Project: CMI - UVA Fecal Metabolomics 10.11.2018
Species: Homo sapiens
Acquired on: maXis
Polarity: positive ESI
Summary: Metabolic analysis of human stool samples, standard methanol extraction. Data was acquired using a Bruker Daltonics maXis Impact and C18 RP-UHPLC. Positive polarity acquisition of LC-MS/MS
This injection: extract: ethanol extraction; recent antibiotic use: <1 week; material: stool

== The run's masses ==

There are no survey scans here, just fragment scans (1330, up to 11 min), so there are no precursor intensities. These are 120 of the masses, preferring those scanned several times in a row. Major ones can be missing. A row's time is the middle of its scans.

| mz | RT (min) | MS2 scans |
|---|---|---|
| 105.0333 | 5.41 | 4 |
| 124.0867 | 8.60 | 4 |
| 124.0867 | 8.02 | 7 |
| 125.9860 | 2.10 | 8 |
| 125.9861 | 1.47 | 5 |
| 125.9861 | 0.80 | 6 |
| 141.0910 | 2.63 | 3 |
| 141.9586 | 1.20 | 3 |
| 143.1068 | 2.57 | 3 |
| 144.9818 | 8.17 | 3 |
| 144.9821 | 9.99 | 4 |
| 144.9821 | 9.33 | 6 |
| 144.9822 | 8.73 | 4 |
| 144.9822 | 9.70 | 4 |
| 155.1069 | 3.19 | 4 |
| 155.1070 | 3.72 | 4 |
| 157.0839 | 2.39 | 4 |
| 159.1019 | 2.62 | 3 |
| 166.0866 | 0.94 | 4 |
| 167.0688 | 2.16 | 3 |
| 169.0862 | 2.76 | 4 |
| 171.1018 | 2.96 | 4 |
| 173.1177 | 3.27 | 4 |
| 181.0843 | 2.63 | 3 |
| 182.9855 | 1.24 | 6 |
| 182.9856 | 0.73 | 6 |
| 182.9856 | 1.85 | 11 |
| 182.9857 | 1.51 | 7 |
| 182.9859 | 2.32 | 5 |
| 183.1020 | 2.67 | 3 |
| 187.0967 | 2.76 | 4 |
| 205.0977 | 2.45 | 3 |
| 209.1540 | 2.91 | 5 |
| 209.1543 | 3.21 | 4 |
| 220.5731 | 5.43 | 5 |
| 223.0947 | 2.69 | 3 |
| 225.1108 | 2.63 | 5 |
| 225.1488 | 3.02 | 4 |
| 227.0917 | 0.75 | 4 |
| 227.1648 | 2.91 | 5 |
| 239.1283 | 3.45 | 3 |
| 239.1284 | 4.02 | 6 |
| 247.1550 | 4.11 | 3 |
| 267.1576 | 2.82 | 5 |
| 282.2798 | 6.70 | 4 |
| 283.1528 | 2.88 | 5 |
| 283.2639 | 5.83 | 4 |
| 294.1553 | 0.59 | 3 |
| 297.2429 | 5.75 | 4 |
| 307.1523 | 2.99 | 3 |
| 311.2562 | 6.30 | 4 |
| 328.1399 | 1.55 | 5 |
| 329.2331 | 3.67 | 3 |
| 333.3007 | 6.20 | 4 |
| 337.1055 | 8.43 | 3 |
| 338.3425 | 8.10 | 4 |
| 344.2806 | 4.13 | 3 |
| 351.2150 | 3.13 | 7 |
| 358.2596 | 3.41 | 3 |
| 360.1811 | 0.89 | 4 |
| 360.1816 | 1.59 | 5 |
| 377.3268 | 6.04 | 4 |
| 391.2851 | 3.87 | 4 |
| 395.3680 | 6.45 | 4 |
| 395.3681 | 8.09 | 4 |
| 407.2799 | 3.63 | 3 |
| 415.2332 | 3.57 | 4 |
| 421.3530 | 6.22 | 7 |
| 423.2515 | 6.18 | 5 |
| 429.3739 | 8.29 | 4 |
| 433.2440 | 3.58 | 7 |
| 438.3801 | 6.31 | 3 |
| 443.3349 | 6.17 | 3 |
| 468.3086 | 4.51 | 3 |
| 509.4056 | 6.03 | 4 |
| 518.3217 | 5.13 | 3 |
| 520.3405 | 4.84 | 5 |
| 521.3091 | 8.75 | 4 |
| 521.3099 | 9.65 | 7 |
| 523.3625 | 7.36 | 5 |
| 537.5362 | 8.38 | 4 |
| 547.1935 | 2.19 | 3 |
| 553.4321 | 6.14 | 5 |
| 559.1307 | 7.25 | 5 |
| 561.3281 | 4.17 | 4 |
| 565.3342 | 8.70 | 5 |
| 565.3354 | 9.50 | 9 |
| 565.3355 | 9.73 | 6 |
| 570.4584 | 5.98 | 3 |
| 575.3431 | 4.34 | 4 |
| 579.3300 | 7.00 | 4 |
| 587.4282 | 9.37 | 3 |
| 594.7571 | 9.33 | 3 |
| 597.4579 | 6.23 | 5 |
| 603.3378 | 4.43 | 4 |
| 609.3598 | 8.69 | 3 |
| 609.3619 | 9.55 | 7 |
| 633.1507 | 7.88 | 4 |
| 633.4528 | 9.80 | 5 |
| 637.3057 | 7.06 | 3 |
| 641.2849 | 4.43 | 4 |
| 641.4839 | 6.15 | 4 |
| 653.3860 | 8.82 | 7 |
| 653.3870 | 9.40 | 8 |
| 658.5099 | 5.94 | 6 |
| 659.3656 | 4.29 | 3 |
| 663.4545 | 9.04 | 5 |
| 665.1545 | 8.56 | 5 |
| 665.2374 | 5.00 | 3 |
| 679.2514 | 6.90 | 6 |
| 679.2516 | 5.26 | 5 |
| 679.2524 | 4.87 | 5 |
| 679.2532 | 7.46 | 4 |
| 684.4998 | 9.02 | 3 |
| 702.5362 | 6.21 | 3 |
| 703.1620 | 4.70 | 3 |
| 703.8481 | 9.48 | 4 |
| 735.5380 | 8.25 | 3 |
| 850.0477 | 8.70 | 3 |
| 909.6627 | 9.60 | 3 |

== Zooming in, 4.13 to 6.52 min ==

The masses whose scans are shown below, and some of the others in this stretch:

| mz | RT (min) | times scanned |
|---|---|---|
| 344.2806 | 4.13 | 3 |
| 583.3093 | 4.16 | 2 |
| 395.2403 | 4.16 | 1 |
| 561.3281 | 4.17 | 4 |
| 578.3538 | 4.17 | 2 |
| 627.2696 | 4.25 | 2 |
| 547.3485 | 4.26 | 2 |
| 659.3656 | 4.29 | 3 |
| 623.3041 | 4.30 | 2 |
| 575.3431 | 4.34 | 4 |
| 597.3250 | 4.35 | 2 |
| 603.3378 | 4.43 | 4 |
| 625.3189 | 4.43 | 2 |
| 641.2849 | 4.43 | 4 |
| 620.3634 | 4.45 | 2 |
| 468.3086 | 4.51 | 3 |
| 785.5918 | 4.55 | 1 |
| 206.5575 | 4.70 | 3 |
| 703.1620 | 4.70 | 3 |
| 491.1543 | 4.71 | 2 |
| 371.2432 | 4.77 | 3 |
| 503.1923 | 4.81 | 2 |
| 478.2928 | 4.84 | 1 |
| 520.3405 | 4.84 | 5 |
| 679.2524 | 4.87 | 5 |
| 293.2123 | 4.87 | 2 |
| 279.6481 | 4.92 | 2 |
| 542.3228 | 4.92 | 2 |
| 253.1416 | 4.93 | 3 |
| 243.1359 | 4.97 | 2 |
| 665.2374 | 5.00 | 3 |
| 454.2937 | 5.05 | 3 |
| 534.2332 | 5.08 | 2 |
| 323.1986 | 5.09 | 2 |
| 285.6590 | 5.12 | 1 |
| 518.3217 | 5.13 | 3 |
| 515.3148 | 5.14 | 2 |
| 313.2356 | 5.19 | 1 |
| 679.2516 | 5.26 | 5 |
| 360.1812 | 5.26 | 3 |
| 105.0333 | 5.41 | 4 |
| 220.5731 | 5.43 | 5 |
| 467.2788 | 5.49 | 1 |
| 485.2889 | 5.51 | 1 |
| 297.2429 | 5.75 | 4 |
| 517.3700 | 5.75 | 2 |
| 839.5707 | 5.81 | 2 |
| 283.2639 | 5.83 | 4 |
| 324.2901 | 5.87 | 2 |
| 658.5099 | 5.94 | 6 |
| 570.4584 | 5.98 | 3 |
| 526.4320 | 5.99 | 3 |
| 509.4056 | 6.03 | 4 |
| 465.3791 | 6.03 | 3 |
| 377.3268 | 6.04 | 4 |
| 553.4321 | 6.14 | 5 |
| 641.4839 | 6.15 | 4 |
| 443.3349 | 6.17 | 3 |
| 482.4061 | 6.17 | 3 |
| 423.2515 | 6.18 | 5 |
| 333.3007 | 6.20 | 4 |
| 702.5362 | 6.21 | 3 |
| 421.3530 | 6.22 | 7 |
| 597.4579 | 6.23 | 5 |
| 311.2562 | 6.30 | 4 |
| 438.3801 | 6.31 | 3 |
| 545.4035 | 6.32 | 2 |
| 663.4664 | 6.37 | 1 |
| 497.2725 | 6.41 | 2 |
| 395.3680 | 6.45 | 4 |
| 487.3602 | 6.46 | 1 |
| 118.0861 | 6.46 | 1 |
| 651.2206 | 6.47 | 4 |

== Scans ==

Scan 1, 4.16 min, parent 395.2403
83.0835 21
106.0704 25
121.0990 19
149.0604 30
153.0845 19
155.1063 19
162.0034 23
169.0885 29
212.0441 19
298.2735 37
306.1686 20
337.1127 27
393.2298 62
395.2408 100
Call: Not annotated.

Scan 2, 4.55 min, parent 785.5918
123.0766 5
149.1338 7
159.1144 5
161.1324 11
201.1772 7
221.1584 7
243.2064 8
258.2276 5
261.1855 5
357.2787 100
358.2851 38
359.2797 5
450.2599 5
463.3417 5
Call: The ion is C48H81O8+. (p = 0.97).
Annotated peaks:
  m/z 463.3417 C28H47O5+
  m/z 359.2797 C20H39O5+
  m/z 357.2787 C24H37O2+
  m/z 261.1855 C17H25O2+
  m/z 161.1324 C12H17+
  m/z 149.1338 C11H17+

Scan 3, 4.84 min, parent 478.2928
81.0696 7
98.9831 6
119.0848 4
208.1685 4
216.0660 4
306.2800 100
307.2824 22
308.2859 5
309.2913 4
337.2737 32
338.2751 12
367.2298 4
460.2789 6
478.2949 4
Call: Lipid: LPE 18:2 (C23H44NO7P, [M+H]+). Double-bond position and branching are not determined.
Annotated peaks:
  m/z 478.2949 C23H45NO7P+ (precursor)
  m/z 460.2789 C23H43NO6P+
  m/z 337.2737 C21H37O3+
  m/z 306.2800 C20H36NO+
  m/z 119.0848 C9H11+
  m/z 98.9831 H4O4P+
  m/z 81.0696 C6H9+

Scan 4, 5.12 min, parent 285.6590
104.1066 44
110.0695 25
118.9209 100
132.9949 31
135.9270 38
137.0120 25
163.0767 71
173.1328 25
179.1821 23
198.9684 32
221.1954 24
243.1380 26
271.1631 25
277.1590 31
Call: Not annotated.

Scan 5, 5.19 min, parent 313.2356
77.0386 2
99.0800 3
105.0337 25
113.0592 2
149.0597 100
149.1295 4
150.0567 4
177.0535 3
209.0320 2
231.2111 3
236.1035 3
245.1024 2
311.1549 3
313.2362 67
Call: No annotation.

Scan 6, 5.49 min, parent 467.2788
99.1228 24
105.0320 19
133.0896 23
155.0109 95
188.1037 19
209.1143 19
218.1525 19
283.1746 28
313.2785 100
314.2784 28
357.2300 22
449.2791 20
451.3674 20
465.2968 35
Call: Tentative composition C22H44O8P+. Another ion of the same compound would help confirm this.

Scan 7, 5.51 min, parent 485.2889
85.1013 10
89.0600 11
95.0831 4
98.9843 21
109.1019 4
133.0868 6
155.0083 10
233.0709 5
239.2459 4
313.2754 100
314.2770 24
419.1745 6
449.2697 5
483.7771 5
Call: C22H45O9P, [M+H]+: LPG 16:0 or an isomer (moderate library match).
Annotated peaks:
  m/z 449.2697 C22H42O7P+
  m/z 313.2754 C19H37O3+
  m/z 109.1019 C8H13+

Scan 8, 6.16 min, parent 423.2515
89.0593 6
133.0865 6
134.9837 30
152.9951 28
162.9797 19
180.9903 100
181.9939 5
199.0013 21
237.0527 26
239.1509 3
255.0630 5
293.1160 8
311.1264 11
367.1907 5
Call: [M+H]+ of C20H39O7P, probably dibutyl 2-dibutoxyphosphorylbutanedioate, CCCCOC(=O)CC(C(=O)OCCCC)P(=O)(OCCCC)OCCCC. (p = 0.76).
Annotated peaks:
  m/z 367.1907 C16H32O7P+
  m/z 311.1264 C12H24O7P+
  m/z 293.1160 C12H22O6P+
  m/z 255.0630 C8H16O7P+
  m/z 237.0527 C8H14O6P+
  m/z 180.9903 C4H6O6P+
  m/z 162.9797 C4H4O5P+
  m/z 152.9951 C3H6O5P+
  m/z 134.9837 C3H4O4P+
  m/z 133.0865 C6H13O3+
  m/z 89.0593 C4H9O2+
Ranked candidates for C20H39O7P [M+H]+:
  76% dibutyl 2-dibutoxyphosphorylbutanedioate, CCCCOC(=O)CC(C(=O)OCCCC)P(=O)(OCCCC)OCCCC
  24% other

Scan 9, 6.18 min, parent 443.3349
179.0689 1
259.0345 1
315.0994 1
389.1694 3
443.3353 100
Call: Tentative composition C23H48NaO6+. Another ion of the same compound would help confirm this.

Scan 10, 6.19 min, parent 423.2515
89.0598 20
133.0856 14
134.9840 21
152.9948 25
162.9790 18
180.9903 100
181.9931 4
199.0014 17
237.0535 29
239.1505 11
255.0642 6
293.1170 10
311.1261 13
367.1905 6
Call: [M+H]+ of C20H39O7P, probably dibutyl 2-dibutoxyphosphorylbutanedioate, CCCCOC(=O)CC(C(=O)OCCCC)P(=O)(OCCCC)OCCCC. (p = 0.75).
Annotated peaks:
  m/z 367.1905 C16H32O7P+
  m/z 311.1261 C12H24O7P+
  m/z 293.1170 C12H22O6P+
  m/z 255.0642 C8H16O7P+
  m/z 237.0535 C8H14O6P+
  m/z 180.9903 C4H6O6P+
  m/z 162.9790 C4H4O5P+
  m/z 152.9948 C3H6O5P+
  m/z 134.9840 C3H4O4P+
  m/z 133.0856 C6H13O3+
  m/z 89.0598 C4H9O2+
Ranked candidates for C20H39O7P [M+H]+:
  75% dibutyl 2-dibutoxyphosphorylbutanedioate, CCCCOC(=O)CC(C(=O)OCCCC)P(=O)(OCCCC)OCCCC
  25% other

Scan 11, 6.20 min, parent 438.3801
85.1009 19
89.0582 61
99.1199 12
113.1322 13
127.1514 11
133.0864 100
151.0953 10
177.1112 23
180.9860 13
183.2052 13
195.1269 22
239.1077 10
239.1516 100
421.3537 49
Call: Likely formula C23H48O6 ([M+NH4]+, ion C23H52NO6+).

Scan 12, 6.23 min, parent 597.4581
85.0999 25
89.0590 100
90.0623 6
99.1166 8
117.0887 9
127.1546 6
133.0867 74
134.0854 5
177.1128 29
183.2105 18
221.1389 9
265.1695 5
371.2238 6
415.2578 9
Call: Likely formula C31H64O10 ([M+H]+, ion C31H65O10+). (p = 0.80). Class: Organooxygen compounds.
Annotated peaks:
  m/z 221.1389 C10H21O5+
  m/z 183.2105 C13H27+
  m/z 177.1128 C8H17O4+
  m/z 133.0867 C6H13O3+
  m/z 99.1166 C7H15+
  m/z 89.0590 C4H9O2+
Ranked candidates for C31H64O10 [M+H]+:
  35% CCCCCCCCCCCCCOCCOCCOCCOCCOCCOCCOCCOCCOCCO
  4% CCCCCCCCCCC(C)COCCOCCOCCOCCOCCOCCOCCOCCOCCO
  4% CC(C)CCCCCCCCCCOCCOCCOCCOCCOCCOCCOCCOCCOCCO
  3% CCCCCCCC(CCCCC)OCCOCCOCCOCCOCCOCCOCCOCCOCCO
  54% other

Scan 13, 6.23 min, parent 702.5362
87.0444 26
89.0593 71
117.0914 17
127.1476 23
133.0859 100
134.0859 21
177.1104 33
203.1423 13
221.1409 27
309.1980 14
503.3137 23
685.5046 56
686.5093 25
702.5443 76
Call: Losses from the precursor: NH3 to 685.5046. Low-mass fragments fit 127.1476 C9H19+, 89.0593 C4H9O2+, 87.0444 C4H7O2+.

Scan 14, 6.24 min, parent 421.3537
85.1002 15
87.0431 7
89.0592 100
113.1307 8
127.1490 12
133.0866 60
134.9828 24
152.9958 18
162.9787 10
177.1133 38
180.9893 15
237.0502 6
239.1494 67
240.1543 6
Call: Likely formula C23H48O6 ([M+H]+, ion C23H49O6+). (p = 0.89). Class: Organooxygen compounds.
Annotated peaks:
  m/z 239.1494 C10H23O6+
  m/z 127.1490 C9H19+
  m/z 87.0431 C4H7O2+
  m/z 85.1002 C6H13+
Ranked candidates for C23H48O6 [M+H]+:
  46% 2-[2-[2-[2-(2-tridecoxyethoxy)ethoxy]ethoxy]ethoxy]ethanol, CCCCCCCCCCCCCOCCOCCOCCOCCOCCO
  4% CC(C)CC(C)CC(C)CC(C)COCCOCCOCCOCCOCCO
  3% CC(C)CC(C)CCCC(C)CCOCCOCCOCCOCCOCCO
  47% other

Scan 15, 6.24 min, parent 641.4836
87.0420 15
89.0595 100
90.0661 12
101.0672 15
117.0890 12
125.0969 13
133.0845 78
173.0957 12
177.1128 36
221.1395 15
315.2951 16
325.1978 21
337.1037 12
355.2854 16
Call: Tentative composition C33H69O11+.

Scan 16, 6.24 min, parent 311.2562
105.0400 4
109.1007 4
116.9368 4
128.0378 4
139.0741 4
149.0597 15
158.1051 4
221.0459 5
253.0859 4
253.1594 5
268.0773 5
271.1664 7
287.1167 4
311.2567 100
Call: The ion is C17H36NaO3+. Another ion of the same compound would help confirm this.

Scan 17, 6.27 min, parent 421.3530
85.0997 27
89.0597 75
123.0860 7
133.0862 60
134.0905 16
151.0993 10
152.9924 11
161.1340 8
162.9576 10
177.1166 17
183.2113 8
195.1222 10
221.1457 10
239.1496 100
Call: Likely formula C23H48O6 ([M+H]+, ion C23H49O6+). This scan alone may not settle the call. (p = 0.80).
Annotated peaks:
  m/z 239.1496 C10H23O6+
  m/z 195.1222 C8H19O5+
  m/z 183.2113 C13H27+
Ranked candidates for C23H48O6 [M+H]+:
  35% 2-[2-[2-[2-(2-tridecoxyethoxy)ethoxy]ethoxy]ethoxy]ethanol, CCCCCCCCCCCCCOCCOCCOCCOCCOCCO
  4% CCCCCCCC(CCCCC)OCCOCCOCCOCCOCCO
  3% CCCCCCCCC(CCCC)OCCOCCOCCOCCOCCO
  58% other

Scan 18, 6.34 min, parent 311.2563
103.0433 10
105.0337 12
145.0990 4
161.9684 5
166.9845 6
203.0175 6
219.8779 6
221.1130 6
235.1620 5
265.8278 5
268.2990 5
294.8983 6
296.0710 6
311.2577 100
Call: The ion is C17H36NaO3+. Another ion of the same compound would help confirm this.

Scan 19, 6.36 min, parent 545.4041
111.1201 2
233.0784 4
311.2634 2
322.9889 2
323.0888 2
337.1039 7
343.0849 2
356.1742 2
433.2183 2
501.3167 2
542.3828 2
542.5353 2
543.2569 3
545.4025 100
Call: Tentative composition C28H58NaO8+. Another ion of the same compound would help confirm this.

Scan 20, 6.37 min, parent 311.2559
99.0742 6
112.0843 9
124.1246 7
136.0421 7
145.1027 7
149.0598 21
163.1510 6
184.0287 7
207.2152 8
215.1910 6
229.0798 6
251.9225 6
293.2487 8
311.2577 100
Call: The ion is C17H36NaO3+. Another ion of the same compound would help confirm this.

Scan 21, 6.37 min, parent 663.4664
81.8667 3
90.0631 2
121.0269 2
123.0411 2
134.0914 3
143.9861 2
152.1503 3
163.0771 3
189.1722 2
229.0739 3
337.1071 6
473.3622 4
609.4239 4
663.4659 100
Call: Tentative composition C33H68NaO11+. Another ion of the same compound would help confirm this.

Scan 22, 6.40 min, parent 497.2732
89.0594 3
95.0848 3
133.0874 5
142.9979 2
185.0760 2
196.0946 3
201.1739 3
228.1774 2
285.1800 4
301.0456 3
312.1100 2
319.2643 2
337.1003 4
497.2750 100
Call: Tentative composition C24H42NaO9+. Another ion of the same compound would help confirm this.

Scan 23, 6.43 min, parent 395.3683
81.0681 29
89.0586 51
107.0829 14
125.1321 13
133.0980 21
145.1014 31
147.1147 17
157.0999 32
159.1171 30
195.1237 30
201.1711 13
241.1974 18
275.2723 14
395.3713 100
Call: Low-mass fragments fit 159.1171 C12H15+, 145.1014 C11H13+, 125.1321 C9H17+, 89.0586 C4H9O2+.

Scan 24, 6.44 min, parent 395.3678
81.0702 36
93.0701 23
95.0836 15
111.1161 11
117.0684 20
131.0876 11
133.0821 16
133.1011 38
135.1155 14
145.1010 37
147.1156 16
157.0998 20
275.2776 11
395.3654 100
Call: Tentative composition C29H47+. This scan alone may not settle the call.

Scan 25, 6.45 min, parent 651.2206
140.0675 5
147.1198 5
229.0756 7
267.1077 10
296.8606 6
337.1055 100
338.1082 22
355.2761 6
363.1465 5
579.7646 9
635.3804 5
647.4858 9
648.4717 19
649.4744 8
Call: Tentative composition C36H36NaO10+. This scan alone may not settle the call. (p = 0.82).
Annotated peaks:
  m/z 363.1465 C19H23O7+
  m/z 267.1077 C10H19O8+

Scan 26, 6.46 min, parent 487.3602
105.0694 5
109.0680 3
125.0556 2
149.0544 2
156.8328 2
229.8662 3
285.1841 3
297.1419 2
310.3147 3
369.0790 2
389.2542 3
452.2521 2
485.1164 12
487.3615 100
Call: Tentative composition C25H52NaO7+. Another ion of the same compound would help confirm this.

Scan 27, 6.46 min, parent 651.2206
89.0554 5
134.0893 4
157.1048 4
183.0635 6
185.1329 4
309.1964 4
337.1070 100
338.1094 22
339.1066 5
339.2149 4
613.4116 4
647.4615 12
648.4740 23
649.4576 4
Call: Tentative composition C36H36NaO10+. (p = 0.69).
Annotated peaks:
  m/z 185.1329 C14H17+
  m/z 183.0635 C7H12NaO4+

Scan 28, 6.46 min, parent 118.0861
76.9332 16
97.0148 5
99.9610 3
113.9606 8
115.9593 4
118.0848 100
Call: Tentative composition C5H12NO2+.

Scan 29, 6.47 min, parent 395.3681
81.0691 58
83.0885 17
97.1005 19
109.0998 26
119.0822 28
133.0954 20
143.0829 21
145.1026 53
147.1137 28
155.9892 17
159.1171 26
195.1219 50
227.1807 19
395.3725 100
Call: Low-mass fragments fit 159.1171 C12H15+, 97.1005 C7H13+.

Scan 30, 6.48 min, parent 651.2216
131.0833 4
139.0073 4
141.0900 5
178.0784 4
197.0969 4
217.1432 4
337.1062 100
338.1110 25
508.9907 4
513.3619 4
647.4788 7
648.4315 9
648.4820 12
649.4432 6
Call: Tentative composition C36H36NaO10+. (p = 0.59).
Annotated peaks:
  m/z 141.0900 C8H13O2+

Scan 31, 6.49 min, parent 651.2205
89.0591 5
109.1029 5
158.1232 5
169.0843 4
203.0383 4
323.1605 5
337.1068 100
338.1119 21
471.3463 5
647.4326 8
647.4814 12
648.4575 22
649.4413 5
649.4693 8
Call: Tentative composition C36H36NaO10+. (p = 0.50).
Annotated peaks:
  m/z 323.1605 C19H24NaO3+
  m/z 169.0843 C7H14NaO3+

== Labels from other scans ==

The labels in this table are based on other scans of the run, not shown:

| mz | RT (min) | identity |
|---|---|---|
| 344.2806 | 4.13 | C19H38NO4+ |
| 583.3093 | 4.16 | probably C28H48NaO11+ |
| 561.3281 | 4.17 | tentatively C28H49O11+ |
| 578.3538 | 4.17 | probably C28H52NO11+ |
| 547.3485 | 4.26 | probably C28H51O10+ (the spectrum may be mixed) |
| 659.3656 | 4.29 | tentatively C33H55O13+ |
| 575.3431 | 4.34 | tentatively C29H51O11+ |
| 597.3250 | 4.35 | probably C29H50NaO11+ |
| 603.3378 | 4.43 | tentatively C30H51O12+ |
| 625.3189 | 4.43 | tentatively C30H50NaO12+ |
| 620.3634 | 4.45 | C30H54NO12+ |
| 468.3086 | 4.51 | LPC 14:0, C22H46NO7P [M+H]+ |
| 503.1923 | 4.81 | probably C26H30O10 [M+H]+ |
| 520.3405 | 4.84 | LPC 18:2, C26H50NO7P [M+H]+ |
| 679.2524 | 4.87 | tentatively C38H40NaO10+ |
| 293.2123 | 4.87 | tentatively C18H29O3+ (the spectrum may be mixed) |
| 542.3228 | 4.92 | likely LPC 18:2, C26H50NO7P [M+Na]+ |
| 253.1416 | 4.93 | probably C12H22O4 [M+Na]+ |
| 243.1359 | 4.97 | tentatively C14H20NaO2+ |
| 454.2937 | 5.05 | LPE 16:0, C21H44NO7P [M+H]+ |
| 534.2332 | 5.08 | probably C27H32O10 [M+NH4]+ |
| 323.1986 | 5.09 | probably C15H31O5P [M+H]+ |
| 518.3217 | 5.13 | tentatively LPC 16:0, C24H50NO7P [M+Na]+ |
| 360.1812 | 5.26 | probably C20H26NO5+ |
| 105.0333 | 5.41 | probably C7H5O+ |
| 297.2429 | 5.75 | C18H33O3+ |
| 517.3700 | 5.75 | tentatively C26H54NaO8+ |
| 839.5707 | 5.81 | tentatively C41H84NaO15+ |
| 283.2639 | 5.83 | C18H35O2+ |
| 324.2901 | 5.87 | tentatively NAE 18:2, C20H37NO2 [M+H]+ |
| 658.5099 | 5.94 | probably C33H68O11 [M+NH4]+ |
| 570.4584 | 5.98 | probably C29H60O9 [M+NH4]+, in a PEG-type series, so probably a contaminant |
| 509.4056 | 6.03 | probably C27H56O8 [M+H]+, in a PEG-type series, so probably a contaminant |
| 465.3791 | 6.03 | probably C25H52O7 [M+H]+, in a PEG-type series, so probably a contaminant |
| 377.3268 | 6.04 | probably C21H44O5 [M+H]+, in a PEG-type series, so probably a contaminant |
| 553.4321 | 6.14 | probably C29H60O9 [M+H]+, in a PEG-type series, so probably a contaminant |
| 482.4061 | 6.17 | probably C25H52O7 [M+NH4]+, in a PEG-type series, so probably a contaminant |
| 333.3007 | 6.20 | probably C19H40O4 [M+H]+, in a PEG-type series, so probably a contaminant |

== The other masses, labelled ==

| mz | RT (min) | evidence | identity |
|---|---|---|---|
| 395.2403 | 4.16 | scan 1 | unknown |
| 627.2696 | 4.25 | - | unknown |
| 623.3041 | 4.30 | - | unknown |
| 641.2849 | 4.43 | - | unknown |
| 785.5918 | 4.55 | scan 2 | C48H81O8+ |
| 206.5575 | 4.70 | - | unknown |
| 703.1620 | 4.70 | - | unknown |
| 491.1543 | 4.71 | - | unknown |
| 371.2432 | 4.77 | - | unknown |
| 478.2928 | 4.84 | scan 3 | LPE 18:2, C23H44NO7P [M+H]+ |
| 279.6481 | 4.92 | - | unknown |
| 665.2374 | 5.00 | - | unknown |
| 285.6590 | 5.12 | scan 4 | unknown |
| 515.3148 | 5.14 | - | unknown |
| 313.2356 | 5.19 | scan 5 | unknown |
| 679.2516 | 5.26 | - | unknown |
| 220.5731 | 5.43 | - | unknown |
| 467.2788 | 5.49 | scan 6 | tentatively C22H44O8P+ |
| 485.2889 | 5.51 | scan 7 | tentatively LPG 16:0 or an isomer, C22H45O9P [M+H]+ |
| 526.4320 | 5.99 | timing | probably [M+NH4]+ of the molecule that gives 509.4056 (C27H56O8), in a PEG-type series, so probably a contaminant |
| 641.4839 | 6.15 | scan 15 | tentatively C33H69O11+, in a PEG-type series, so probably a contaminant |
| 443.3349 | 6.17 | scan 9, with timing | probably [M+Na]+ of the molecule that gives 421.3530 (C23H48O6), in a PEG-type series, so probably a contaminant |
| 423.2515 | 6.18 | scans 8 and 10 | likely dibutyl 2-dibutoxyphosphorylbutanedioate, C20H39O7P [M+H]+, usually a lab contaminant |
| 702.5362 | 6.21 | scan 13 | unknown |
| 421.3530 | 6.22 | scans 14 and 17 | probably C23H48O6 [M+H]+, in a PEG-type series, so probably a contaminant |
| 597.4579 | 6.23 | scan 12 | probably C31H64O10 [M+H]+, in a PEG-type series, so probably a contaminant |
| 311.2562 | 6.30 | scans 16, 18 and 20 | probably C17H36NaO3+ |
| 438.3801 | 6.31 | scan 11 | probably C23H48O6 [M+NH4]+, in a PEG-type series, so probably a contaminant |
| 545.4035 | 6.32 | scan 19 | tentatively C28H58NaO8+ |
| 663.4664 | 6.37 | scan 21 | tentatively C33H68NaO11+ |
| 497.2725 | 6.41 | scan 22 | tentatively C24H42NaO9+ |
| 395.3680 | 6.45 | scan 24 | tentatively C29H47+ |
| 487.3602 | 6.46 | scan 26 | tentatively C25H52NaO7+ |
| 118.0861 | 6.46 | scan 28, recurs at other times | tentatively C5H12NO2+ (perhaps background, or a peak's tail) |
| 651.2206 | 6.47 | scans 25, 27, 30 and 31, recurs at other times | tentatively C36H36NaO10+ (perhaps background, or a peak's tail) |

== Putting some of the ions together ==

- At 6.03 min, 2 masses probably come from one molecule, C27H56O8, in a PEG-type series, so probably a contaminant: 509.4056 [M+H]+ and 526.4320 [M+NH4]+.
- At 6.22 min, 2 masses probably come from one molecule, C23H48O6, in a PEG-type series, so probably a contaminant: 421.3530 [M+H]+ and 443.3349 [M+Na]+.